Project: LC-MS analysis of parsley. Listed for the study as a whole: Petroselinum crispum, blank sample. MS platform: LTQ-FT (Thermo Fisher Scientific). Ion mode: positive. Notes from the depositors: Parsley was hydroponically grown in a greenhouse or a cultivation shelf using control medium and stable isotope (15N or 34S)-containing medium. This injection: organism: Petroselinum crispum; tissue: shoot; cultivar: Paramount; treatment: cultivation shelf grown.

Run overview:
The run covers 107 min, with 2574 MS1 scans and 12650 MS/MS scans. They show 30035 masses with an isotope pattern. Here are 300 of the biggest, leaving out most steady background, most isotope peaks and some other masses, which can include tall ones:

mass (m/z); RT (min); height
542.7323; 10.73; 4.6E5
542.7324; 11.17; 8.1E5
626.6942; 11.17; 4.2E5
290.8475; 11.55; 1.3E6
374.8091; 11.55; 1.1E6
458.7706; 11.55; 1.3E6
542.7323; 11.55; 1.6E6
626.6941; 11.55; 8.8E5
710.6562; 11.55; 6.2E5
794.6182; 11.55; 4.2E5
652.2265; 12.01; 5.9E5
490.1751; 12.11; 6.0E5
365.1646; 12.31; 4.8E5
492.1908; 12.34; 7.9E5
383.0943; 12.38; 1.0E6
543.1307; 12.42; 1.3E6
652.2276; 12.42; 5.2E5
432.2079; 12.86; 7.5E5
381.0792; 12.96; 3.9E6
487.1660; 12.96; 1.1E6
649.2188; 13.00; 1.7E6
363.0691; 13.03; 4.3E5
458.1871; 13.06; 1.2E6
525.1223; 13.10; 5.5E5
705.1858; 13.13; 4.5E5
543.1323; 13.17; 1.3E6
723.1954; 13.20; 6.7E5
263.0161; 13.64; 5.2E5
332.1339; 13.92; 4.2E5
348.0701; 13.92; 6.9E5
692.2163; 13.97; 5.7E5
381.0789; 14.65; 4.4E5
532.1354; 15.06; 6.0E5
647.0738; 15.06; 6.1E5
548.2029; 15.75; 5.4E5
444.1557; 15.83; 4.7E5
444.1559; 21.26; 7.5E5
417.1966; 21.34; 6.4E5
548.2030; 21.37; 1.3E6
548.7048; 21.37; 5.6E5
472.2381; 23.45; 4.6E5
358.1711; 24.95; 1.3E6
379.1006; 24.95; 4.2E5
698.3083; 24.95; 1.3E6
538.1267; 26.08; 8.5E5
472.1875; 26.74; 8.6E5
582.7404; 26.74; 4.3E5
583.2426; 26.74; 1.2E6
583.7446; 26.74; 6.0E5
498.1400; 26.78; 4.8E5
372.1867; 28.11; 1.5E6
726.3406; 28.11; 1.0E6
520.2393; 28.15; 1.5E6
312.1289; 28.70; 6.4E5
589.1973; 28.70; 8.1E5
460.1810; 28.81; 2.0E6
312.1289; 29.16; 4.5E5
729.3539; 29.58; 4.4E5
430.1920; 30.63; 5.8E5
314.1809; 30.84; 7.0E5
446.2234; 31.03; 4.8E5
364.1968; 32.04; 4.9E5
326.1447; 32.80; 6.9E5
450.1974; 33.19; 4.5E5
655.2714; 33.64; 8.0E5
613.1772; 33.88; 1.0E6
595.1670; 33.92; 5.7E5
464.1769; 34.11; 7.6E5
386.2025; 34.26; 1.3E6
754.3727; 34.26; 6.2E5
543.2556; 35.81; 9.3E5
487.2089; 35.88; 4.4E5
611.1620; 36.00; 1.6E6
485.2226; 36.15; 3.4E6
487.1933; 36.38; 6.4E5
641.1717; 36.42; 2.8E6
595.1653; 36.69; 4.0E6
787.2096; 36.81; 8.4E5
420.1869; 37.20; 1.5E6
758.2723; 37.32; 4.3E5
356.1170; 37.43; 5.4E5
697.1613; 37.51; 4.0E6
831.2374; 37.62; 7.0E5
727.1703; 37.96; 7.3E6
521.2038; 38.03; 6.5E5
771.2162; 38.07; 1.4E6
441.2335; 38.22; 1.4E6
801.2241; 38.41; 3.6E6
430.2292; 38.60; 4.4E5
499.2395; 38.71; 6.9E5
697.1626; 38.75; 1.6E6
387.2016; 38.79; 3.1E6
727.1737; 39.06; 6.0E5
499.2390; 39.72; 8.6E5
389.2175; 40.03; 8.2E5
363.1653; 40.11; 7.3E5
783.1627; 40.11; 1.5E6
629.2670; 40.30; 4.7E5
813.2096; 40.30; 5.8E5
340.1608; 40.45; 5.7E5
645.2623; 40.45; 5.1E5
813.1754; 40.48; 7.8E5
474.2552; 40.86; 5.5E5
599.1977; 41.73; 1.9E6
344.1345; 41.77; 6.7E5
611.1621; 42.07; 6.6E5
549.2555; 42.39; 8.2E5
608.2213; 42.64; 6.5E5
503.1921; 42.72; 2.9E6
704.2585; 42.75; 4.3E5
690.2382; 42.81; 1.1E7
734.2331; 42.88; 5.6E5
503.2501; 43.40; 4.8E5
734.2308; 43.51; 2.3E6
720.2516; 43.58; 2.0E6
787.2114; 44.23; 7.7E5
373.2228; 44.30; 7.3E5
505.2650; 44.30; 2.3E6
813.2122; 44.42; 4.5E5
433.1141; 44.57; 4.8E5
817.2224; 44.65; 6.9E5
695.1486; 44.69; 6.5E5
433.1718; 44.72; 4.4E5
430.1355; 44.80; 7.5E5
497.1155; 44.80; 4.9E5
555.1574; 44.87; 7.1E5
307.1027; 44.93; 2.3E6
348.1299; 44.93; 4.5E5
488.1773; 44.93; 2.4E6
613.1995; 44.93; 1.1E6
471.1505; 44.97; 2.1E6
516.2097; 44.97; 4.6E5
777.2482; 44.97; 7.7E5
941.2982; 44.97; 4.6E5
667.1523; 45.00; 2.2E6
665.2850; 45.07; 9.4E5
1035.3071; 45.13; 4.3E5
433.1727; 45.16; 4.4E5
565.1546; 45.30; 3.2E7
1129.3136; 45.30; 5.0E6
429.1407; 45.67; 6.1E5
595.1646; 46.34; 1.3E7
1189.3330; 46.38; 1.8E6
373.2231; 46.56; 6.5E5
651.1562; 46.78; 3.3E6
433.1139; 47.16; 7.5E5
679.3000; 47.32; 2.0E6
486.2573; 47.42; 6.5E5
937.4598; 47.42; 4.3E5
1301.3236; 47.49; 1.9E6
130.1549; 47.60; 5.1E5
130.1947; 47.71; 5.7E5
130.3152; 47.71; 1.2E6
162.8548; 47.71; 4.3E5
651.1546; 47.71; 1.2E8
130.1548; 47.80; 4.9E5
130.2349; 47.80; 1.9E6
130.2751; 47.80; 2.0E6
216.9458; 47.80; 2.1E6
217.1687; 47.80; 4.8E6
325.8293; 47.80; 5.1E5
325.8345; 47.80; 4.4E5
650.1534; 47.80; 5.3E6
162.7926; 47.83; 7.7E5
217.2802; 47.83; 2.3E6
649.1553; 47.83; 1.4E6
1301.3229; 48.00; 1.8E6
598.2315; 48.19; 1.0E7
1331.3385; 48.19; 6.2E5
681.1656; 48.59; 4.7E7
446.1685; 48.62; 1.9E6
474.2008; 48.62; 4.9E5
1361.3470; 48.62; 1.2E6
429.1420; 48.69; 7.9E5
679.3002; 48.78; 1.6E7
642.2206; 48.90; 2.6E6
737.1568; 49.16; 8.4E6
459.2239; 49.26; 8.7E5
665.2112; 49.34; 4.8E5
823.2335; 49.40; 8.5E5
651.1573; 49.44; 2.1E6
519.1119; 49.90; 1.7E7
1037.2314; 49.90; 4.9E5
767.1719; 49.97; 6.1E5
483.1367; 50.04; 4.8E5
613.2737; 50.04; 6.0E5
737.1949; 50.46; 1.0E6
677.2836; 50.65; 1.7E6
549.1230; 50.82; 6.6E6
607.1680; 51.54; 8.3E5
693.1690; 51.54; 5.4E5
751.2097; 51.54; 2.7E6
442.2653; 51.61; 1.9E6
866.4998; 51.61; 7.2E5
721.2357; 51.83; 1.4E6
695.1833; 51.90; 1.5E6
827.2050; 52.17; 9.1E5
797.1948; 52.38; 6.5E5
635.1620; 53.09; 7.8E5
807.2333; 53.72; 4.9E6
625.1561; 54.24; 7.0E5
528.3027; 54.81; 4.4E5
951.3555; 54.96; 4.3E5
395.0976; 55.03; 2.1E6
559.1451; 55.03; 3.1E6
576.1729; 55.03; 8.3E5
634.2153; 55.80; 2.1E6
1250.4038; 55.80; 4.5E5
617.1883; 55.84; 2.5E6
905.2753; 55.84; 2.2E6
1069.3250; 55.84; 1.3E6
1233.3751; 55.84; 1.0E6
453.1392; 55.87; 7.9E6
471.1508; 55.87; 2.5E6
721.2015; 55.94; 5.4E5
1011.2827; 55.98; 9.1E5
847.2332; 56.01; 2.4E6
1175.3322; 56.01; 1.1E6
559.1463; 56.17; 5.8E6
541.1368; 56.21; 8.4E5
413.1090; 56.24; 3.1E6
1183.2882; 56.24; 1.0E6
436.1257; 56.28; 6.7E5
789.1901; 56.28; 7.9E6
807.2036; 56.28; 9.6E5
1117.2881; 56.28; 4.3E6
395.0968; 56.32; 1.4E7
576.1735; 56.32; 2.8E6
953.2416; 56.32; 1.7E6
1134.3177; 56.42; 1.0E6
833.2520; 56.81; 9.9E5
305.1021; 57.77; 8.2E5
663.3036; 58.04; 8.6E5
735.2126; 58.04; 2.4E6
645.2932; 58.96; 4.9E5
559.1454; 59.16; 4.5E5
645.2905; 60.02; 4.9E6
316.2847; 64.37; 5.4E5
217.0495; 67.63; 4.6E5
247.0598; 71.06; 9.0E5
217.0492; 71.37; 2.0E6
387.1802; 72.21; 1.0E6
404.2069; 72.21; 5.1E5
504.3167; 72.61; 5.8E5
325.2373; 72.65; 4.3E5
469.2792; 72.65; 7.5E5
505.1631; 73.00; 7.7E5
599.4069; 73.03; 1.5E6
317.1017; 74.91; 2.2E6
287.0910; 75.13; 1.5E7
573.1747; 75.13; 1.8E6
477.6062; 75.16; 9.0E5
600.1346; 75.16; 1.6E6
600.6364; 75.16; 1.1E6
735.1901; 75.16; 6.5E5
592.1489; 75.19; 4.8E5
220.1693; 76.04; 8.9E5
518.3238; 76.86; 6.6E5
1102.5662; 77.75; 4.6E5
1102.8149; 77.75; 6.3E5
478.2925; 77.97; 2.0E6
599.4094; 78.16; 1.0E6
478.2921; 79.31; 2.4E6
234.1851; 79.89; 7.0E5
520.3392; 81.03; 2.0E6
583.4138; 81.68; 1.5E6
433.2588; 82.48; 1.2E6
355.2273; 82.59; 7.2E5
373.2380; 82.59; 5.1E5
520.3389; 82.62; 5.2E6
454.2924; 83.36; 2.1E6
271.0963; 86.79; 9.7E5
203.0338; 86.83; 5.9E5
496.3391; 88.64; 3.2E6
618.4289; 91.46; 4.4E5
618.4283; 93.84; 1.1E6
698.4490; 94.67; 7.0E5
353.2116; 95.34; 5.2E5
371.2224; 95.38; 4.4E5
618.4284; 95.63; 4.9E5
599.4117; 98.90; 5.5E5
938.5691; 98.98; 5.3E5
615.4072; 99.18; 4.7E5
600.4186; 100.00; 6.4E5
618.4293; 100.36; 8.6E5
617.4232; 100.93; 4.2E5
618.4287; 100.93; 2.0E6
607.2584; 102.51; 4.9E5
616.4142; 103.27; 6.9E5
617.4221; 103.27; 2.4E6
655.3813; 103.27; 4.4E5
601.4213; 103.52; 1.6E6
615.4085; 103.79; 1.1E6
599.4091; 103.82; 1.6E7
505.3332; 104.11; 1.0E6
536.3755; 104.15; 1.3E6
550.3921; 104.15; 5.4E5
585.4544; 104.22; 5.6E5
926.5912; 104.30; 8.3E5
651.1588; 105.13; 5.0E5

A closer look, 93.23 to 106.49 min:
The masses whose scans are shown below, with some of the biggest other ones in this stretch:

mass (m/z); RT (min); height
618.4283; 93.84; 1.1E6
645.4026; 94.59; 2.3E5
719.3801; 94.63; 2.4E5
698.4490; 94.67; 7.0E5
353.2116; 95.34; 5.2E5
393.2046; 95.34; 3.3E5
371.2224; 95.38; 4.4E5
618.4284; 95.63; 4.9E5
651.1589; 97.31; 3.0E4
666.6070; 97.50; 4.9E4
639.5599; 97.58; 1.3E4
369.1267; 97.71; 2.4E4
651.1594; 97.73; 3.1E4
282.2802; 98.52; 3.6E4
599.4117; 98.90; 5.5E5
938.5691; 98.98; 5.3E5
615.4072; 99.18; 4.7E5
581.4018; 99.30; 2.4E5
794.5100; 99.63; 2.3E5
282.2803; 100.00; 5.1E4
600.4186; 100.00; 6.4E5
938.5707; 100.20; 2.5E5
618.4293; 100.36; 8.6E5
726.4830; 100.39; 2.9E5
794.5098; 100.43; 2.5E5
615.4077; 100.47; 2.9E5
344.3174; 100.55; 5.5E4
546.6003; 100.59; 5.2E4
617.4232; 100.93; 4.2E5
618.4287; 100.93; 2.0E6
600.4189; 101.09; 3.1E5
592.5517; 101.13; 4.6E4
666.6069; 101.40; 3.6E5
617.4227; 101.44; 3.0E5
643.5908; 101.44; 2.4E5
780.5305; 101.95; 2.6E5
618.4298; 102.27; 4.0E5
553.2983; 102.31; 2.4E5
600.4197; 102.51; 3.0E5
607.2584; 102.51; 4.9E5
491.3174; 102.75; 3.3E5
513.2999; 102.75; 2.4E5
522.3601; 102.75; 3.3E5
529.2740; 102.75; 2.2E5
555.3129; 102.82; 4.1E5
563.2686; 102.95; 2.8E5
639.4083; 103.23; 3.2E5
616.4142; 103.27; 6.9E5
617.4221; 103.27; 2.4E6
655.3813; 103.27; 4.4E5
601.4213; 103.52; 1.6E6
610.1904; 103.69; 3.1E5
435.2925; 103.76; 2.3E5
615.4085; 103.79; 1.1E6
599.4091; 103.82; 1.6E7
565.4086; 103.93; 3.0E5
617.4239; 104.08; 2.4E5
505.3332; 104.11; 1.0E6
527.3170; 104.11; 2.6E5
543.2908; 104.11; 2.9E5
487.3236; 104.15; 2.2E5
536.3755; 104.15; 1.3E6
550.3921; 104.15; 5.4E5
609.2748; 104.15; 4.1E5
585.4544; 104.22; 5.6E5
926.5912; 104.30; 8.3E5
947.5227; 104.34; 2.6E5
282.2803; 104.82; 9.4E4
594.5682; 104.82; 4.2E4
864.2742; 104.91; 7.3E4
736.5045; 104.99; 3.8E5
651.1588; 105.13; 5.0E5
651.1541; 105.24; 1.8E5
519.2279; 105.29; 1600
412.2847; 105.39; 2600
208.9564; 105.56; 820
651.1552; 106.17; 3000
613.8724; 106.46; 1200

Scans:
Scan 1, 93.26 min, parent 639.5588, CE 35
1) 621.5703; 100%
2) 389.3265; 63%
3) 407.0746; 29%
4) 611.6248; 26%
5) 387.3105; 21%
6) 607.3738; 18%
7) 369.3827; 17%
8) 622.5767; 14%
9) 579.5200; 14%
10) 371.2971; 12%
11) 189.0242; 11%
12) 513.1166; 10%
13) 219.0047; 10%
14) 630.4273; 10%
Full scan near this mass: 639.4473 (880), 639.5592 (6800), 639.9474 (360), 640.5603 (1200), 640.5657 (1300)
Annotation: Ion formula probably C39H75O6+. A better scan would help confirm this. Much of the strong signal is not assigned to this ion.

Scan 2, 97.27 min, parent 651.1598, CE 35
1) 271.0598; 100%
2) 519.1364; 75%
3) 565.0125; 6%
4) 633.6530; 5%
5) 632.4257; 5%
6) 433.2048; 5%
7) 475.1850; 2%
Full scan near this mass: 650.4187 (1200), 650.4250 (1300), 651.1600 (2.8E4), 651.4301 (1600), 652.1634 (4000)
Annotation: Candidate ion formulas, none certain: C26H35O17S+, score 0.10.

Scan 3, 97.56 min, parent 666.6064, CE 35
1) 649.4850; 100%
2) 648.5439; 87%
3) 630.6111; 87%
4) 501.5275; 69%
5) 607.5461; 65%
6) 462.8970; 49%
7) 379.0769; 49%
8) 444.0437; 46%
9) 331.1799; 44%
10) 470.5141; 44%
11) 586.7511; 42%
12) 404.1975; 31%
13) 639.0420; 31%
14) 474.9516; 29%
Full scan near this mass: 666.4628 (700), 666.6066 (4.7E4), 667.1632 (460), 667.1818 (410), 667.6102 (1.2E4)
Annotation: Ion formula probably C41H80NO5+. A better scan would help confirm this. Much of the strong signal is not assigned to this ion.

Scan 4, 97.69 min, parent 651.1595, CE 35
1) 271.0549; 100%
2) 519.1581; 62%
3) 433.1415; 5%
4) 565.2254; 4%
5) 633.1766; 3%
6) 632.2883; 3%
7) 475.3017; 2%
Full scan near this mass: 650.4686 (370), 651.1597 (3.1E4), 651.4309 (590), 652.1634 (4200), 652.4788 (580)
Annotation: Candidate ion formulas, none certain: C32H33ClNaO11+, score 0.14.

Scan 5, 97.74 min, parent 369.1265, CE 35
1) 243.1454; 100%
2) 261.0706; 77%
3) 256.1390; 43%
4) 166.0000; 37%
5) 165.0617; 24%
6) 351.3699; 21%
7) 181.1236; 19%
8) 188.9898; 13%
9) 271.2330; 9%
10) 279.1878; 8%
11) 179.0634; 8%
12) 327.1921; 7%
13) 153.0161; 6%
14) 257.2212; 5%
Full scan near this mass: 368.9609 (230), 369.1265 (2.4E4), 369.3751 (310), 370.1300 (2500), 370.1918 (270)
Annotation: No annotation.

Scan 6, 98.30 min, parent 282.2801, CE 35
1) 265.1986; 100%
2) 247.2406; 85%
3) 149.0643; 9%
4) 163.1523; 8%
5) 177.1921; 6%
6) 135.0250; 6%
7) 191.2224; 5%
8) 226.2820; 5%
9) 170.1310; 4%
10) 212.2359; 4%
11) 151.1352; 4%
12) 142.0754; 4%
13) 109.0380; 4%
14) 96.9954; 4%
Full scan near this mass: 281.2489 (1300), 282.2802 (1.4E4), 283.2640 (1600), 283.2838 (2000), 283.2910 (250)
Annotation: Ion formula probably C18H36NO+. A better scan would help confirm this. Much of the strong signal is not assigned to this ion.

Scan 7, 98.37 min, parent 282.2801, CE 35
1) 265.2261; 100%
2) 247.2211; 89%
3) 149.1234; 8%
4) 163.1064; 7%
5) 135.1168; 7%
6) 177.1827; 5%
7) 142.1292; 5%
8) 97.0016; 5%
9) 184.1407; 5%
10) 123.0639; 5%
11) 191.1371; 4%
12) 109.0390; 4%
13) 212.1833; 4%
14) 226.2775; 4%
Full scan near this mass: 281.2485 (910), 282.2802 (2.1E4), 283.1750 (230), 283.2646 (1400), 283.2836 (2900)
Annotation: Ion formula probably C18H36NO+. A better scan would help confirm this. Much of the strong signal is not assigned to this ion.

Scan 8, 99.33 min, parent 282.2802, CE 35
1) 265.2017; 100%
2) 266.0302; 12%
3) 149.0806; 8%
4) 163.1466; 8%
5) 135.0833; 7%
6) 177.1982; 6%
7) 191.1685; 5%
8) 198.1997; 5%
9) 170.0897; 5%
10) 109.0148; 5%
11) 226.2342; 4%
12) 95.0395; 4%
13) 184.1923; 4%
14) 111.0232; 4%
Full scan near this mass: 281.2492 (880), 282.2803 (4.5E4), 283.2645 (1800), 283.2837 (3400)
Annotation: Ion formula probably C18H36NO+. A better scan would help confirm this. Much of the strong signal is not assigned to this ion.

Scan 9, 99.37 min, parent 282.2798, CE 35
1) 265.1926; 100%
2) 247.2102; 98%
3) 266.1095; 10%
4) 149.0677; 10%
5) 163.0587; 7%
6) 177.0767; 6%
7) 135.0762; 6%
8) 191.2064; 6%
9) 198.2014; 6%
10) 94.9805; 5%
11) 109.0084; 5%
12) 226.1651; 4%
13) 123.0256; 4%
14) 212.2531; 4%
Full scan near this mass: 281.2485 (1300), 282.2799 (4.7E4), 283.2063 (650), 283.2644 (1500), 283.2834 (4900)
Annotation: Ion formula probably C18H36NO+. A better scan would help confirm this. Much of the strong signal is not assigned to this ion.

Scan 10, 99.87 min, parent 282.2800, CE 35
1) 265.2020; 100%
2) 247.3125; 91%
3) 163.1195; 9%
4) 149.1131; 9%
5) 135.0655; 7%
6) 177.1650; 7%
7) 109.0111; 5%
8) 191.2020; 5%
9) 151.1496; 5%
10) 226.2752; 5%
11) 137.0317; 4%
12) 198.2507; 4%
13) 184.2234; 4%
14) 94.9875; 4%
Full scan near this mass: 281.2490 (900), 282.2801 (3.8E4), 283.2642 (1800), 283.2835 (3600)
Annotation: Ion formula probably C18H36NO+. A better scan would help confirm this. Much of the strong signal is not assigned to this ion.

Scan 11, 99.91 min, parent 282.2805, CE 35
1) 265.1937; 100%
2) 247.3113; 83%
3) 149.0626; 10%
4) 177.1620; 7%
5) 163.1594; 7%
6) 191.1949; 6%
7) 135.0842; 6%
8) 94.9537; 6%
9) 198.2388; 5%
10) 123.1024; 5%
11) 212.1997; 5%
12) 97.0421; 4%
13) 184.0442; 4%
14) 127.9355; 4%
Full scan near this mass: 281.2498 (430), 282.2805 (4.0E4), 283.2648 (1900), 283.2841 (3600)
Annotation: Ion formula probably C18H36NO+. A better scan would help confirm this. Much of the strong signal is not assigned to this ion.

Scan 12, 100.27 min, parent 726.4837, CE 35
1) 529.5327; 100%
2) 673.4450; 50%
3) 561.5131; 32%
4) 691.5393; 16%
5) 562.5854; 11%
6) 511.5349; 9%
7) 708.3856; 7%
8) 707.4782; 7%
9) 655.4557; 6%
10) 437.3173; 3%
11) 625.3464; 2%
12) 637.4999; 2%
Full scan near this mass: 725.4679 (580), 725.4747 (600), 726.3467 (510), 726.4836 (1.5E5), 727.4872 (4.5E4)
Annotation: Candidate ion formulas, none certain: C38H74KNO7P+, score 0.10.

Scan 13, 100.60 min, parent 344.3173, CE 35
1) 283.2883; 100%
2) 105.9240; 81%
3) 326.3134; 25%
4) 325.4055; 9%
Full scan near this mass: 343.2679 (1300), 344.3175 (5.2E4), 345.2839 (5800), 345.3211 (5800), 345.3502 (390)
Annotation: The ion is C20H42NO3+. A better scan would help confirm this. Much of the strong signal is not assigned to this ion.

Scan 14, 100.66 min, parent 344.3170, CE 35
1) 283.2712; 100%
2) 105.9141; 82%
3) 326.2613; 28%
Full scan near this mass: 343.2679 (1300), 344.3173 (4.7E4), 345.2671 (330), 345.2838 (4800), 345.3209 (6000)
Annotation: The ion is C20H42NO3+. A better scan would help confirm this. Much of the strong signal is not assigned to this ion.

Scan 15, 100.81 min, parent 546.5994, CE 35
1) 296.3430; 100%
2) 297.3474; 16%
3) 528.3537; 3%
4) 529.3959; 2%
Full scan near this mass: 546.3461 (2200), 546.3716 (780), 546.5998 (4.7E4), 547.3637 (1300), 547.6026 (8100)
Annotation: Candidate ion formulas, none certain: C38H76N+, score 0.38.

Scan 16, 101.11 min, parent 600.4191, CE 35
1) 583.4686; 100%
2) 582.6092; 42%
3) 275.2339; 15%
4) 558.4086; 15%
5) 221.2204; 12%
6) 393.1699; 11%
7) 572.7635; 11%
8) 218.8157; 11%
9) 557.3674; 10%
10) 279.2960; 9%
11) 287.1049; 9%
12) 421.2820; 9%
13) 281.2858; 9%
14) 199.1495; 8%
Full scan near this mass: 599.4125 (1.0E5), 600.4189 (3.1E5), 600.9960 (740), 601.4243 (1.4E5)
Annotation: Losses from the precursor: C2H2O to 558.4086.

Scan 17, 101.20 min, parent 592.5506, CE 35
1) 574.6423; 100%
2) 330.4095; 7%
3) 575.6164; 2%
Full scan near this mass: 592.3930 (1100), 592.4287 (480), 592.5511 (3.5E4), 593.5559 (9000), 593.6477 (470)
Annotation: Reads as inorganic or metal-containing ion. A better scan would help confirm this. Estimated probability 0.78.

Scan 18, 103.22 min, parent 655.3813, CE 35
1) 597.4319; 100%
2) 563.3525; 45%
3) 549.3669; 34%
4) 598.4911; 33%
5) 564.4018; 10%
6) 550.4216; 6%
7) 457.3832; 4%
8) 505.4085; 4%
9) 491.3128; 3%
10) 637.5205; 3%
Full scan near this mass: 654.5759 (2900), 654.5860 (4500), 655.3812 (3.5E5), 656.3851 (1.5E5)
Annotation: Ion formula probably C36H56NaO9+. Much of the strong signal is not assigned to this ion.

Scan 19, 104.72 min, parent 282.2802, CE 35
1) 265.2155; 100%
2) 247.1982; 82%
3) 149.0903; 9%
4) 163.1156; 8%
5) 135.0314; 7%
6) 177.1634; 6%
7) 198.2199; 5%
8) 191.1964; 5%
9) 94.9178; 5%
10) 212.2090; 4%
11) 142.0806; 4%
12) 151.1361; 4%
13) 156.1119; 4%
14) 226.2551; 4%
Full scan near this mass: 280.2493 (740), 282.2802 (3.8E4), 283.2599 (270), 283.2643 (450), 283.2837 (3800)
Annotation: Ion formula probably C18H36NO+. A better scan would help confirm this. Much of the strong signal is not assigned to this ion.

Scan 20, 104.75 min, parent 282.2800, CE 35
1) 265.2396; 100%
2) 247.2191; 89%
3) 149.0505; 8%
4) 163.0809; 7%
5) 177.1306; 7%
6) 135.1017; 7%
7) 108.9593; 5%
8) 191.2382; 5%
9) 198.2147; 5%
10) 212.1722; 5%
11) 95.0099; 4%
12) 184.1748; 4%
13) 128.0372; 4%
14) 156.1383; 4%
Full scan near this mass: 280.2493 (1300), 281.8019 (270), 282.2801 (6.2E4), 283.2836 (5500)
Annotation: Ion formula probably C18H36NO+. A better scan would help confirm this.

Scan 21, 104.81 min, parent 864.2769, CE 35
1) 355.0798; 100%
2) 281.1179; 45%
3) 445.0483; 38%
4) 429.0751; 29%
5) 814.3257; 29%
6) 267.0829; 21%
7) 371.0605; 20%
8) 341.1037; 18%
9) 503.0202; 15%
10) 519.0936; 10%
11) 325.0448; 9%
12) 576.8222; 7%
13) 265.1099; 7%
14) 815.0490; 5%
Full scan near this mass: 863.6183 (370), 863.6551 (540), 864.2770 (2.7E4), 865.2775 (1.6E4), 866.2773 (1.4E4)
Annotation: Ion formula probably C36H50NO23+. Estimated probability 0.54.
Peaks:
  503.0202 C17H13NO17+•
  371.0605 C15H15O11+
  355.0798 C19H15O7+
  341.1037 C22H15NO3+•
  281.1179 C18H17O3+

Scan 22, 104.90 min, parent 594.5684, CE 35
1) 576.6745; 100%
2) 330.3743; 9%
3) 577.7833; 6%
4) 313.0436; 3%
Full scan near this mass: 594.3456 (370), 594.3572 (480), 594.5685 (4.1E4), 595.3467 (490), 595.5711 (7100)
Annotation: Reads as inorganic or metal-containing ion. Estimated probability 0.65.

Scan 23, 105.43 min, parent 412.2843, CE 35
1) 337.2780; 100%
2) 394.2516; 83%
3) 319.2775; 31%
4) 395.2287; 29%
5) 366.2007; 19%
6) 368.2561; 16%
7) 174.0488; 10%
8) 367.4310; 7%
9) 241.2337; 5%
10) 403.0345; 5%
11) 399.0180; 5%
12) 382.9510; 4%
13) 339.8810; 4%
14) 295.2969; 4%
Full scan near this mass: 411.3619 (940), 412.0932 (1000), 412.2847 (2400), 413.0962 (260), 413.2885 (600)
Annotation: Ion formula probably C26H38NO3+. Estimated probability 0.66.
Peaks:
  394.2516 C26H34O3+•
  337.2780 C24H35N+•

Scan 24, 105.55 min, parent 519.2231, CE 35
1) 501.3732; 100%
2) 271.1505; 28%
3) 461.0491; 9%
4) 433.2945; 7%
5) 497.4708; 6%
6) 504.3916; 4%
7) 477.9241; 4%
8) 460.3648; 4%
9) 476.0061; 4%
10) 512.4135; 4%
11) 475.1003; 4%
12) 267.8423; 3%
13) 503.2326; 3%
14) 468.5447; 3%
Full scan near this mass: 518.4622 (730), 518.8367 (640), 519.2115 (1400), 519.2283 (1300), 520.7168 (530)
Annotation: Ion formula probably C28H31N4O6+. Much of the strong signal is not assigned to this ion.

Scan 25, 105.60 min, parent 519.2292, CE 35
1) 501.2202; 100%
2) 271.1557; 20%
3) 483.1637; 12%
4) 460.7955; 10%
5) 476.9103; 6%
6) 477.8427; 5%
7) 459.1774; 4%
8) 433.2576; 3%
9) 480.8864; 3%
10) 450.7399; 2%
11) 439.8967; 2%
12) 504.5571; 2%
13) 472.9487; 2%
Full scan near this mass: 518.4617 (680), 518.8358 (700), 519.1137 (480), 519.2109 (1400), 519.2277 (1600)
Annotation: Losses from the precursor: H2O to 501.2202. Candidate ion formulas, none certain: C21H35N4O11+, score 0.13. The spectrum may be mixed.

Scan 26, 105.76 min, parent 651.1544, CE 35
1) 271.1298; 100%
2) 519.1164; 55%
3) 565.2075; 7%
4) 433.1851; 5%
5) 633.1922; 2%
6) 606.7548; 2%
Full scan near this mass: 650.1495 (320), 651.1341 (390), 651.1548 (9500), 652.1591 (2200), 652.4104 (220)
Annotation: Candidate ion formulas, none certain: C21H37N2O17P2+, score 0.21.

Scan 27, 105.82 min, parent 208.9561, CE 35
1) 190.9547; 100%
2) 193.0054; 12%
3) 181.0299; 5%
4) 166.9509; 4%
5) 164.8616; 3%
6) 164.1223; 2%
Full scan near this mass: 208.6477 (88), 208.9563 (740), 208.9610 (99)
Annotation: Reads as inorganic or metal-containing ion. Estimated probability 0.65.

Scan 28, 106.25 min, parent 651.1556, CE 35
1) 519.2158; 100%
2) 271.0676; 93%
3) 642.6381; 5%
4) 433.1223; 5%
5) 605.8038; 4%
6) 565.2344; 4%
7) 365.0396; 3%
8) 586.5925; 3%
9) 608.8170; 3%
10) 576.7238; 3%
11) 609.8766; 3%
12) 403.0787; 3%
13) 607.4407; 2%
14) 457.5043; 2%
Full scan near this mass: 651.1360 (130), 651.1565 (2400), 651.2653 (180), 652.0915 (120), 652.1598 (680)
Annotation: Candidate ion formulas, none certain: C21H37N2O17P2+, score 0.09.

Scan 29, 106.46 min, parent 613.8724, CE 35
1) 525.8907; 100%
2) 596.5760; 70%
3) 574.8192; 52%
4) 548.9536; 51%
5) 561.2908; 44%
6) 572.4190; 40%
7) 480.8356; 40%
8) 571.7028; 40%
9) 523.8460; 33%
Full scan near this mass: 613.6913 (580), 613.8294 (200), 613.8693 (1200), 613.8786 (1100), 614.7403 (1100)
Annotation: Reads as inorganic or metal-containing ion. Estimated probability 0.65. The spectrum may be mixed.

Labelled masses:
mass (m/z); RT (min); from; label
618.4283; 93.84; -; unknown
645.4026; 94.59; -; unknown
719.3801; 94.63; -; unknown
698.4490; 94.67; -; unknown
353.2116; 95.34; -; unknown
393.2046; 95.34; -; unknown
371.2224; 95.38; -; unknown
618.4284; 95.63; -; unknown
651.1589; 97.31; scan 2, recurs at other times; unknown (perhaps background, or a peak's tail)
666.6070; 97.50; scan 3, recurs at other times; tentatively C41H80NO5+ (the spectrum may be mixed) (perhaps background, or a peak's tail)
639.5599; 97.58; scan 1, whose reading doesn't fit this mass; unknown
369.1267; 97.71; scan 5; unknown
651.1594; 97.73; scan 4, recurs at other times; unknown (perhaps background, or a peak's tail)
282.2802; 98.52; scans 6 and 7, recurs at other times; tentatively C18H36NO+ (the spectrum may be mixed) (perhaps background, or a peak's tail)
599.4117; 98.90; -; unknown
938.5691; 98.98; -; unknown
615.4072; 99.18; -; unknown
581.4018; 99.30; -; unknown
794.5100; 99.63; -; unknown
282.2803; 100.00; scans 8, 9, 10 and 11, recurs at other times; tentatively C18H36NO+ (the spectrum may be mixed) (perhaps background, or a peak's tail)
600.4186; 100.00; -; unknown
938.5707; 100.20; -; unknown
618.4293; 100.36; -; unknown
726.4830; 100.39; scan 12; unknown
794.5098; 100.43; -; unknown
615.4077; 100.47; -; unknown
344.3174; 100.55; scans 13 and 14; probably C20H42NO3+ (the spectrum may be mixed)
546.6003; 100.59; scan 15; unknown
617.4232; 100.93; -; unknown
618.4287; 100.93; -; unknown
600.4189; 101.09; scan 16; unknown
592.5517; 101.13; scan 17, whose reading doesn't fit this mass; unknown
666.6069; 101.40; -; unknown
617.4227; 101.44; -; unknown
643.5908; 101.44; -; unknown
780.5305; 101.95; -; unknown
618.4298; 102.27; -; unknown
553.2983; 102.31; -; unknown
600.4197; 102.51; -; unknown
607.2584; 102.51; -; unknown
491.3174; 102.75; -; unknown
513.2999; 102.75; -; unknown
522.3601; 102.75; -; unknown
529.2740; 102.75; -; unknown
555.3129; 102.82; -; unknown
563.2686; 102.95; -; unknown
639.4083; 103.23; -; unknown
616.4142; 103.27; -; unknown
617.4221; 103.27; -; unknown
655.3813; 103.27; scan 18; tentatively C36H56NaO9+ (the spectrum may be mixed)
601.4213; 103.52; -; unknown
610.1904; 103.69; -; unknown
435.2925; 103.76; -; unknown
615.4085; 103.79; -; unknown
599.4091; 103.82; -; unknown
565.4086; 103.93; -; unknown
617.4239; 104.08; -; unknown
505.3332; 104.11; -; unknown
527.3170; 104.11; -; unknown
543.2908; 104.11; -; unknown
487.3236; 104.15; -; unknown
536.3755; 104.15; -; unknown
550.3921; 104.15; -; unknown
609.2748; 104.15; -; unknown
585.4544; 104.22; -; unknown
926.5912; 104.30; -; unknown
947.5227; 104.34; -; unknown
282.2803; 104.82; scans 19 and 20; tentatively C18H36NO+ (the spectrum may be mixed)
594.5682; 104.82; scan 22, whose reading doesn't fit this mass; unknown
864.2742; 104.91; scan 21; tentatively C36H50NO23+
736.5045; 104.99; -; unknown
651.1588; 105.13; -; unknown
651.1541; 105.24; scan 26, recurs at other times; unknown (perhaps background, or a peak's tail)
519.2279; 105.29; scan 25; unknown
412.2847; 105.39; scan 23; tentatively C26H38NO3+
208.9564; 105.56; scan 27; probably an inorganic or metal-containing ion
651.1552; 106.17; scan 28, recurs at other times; unknown (perhaps background, or a peak's tail)
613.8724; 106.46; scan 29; probably an inorganic or metal-containing ion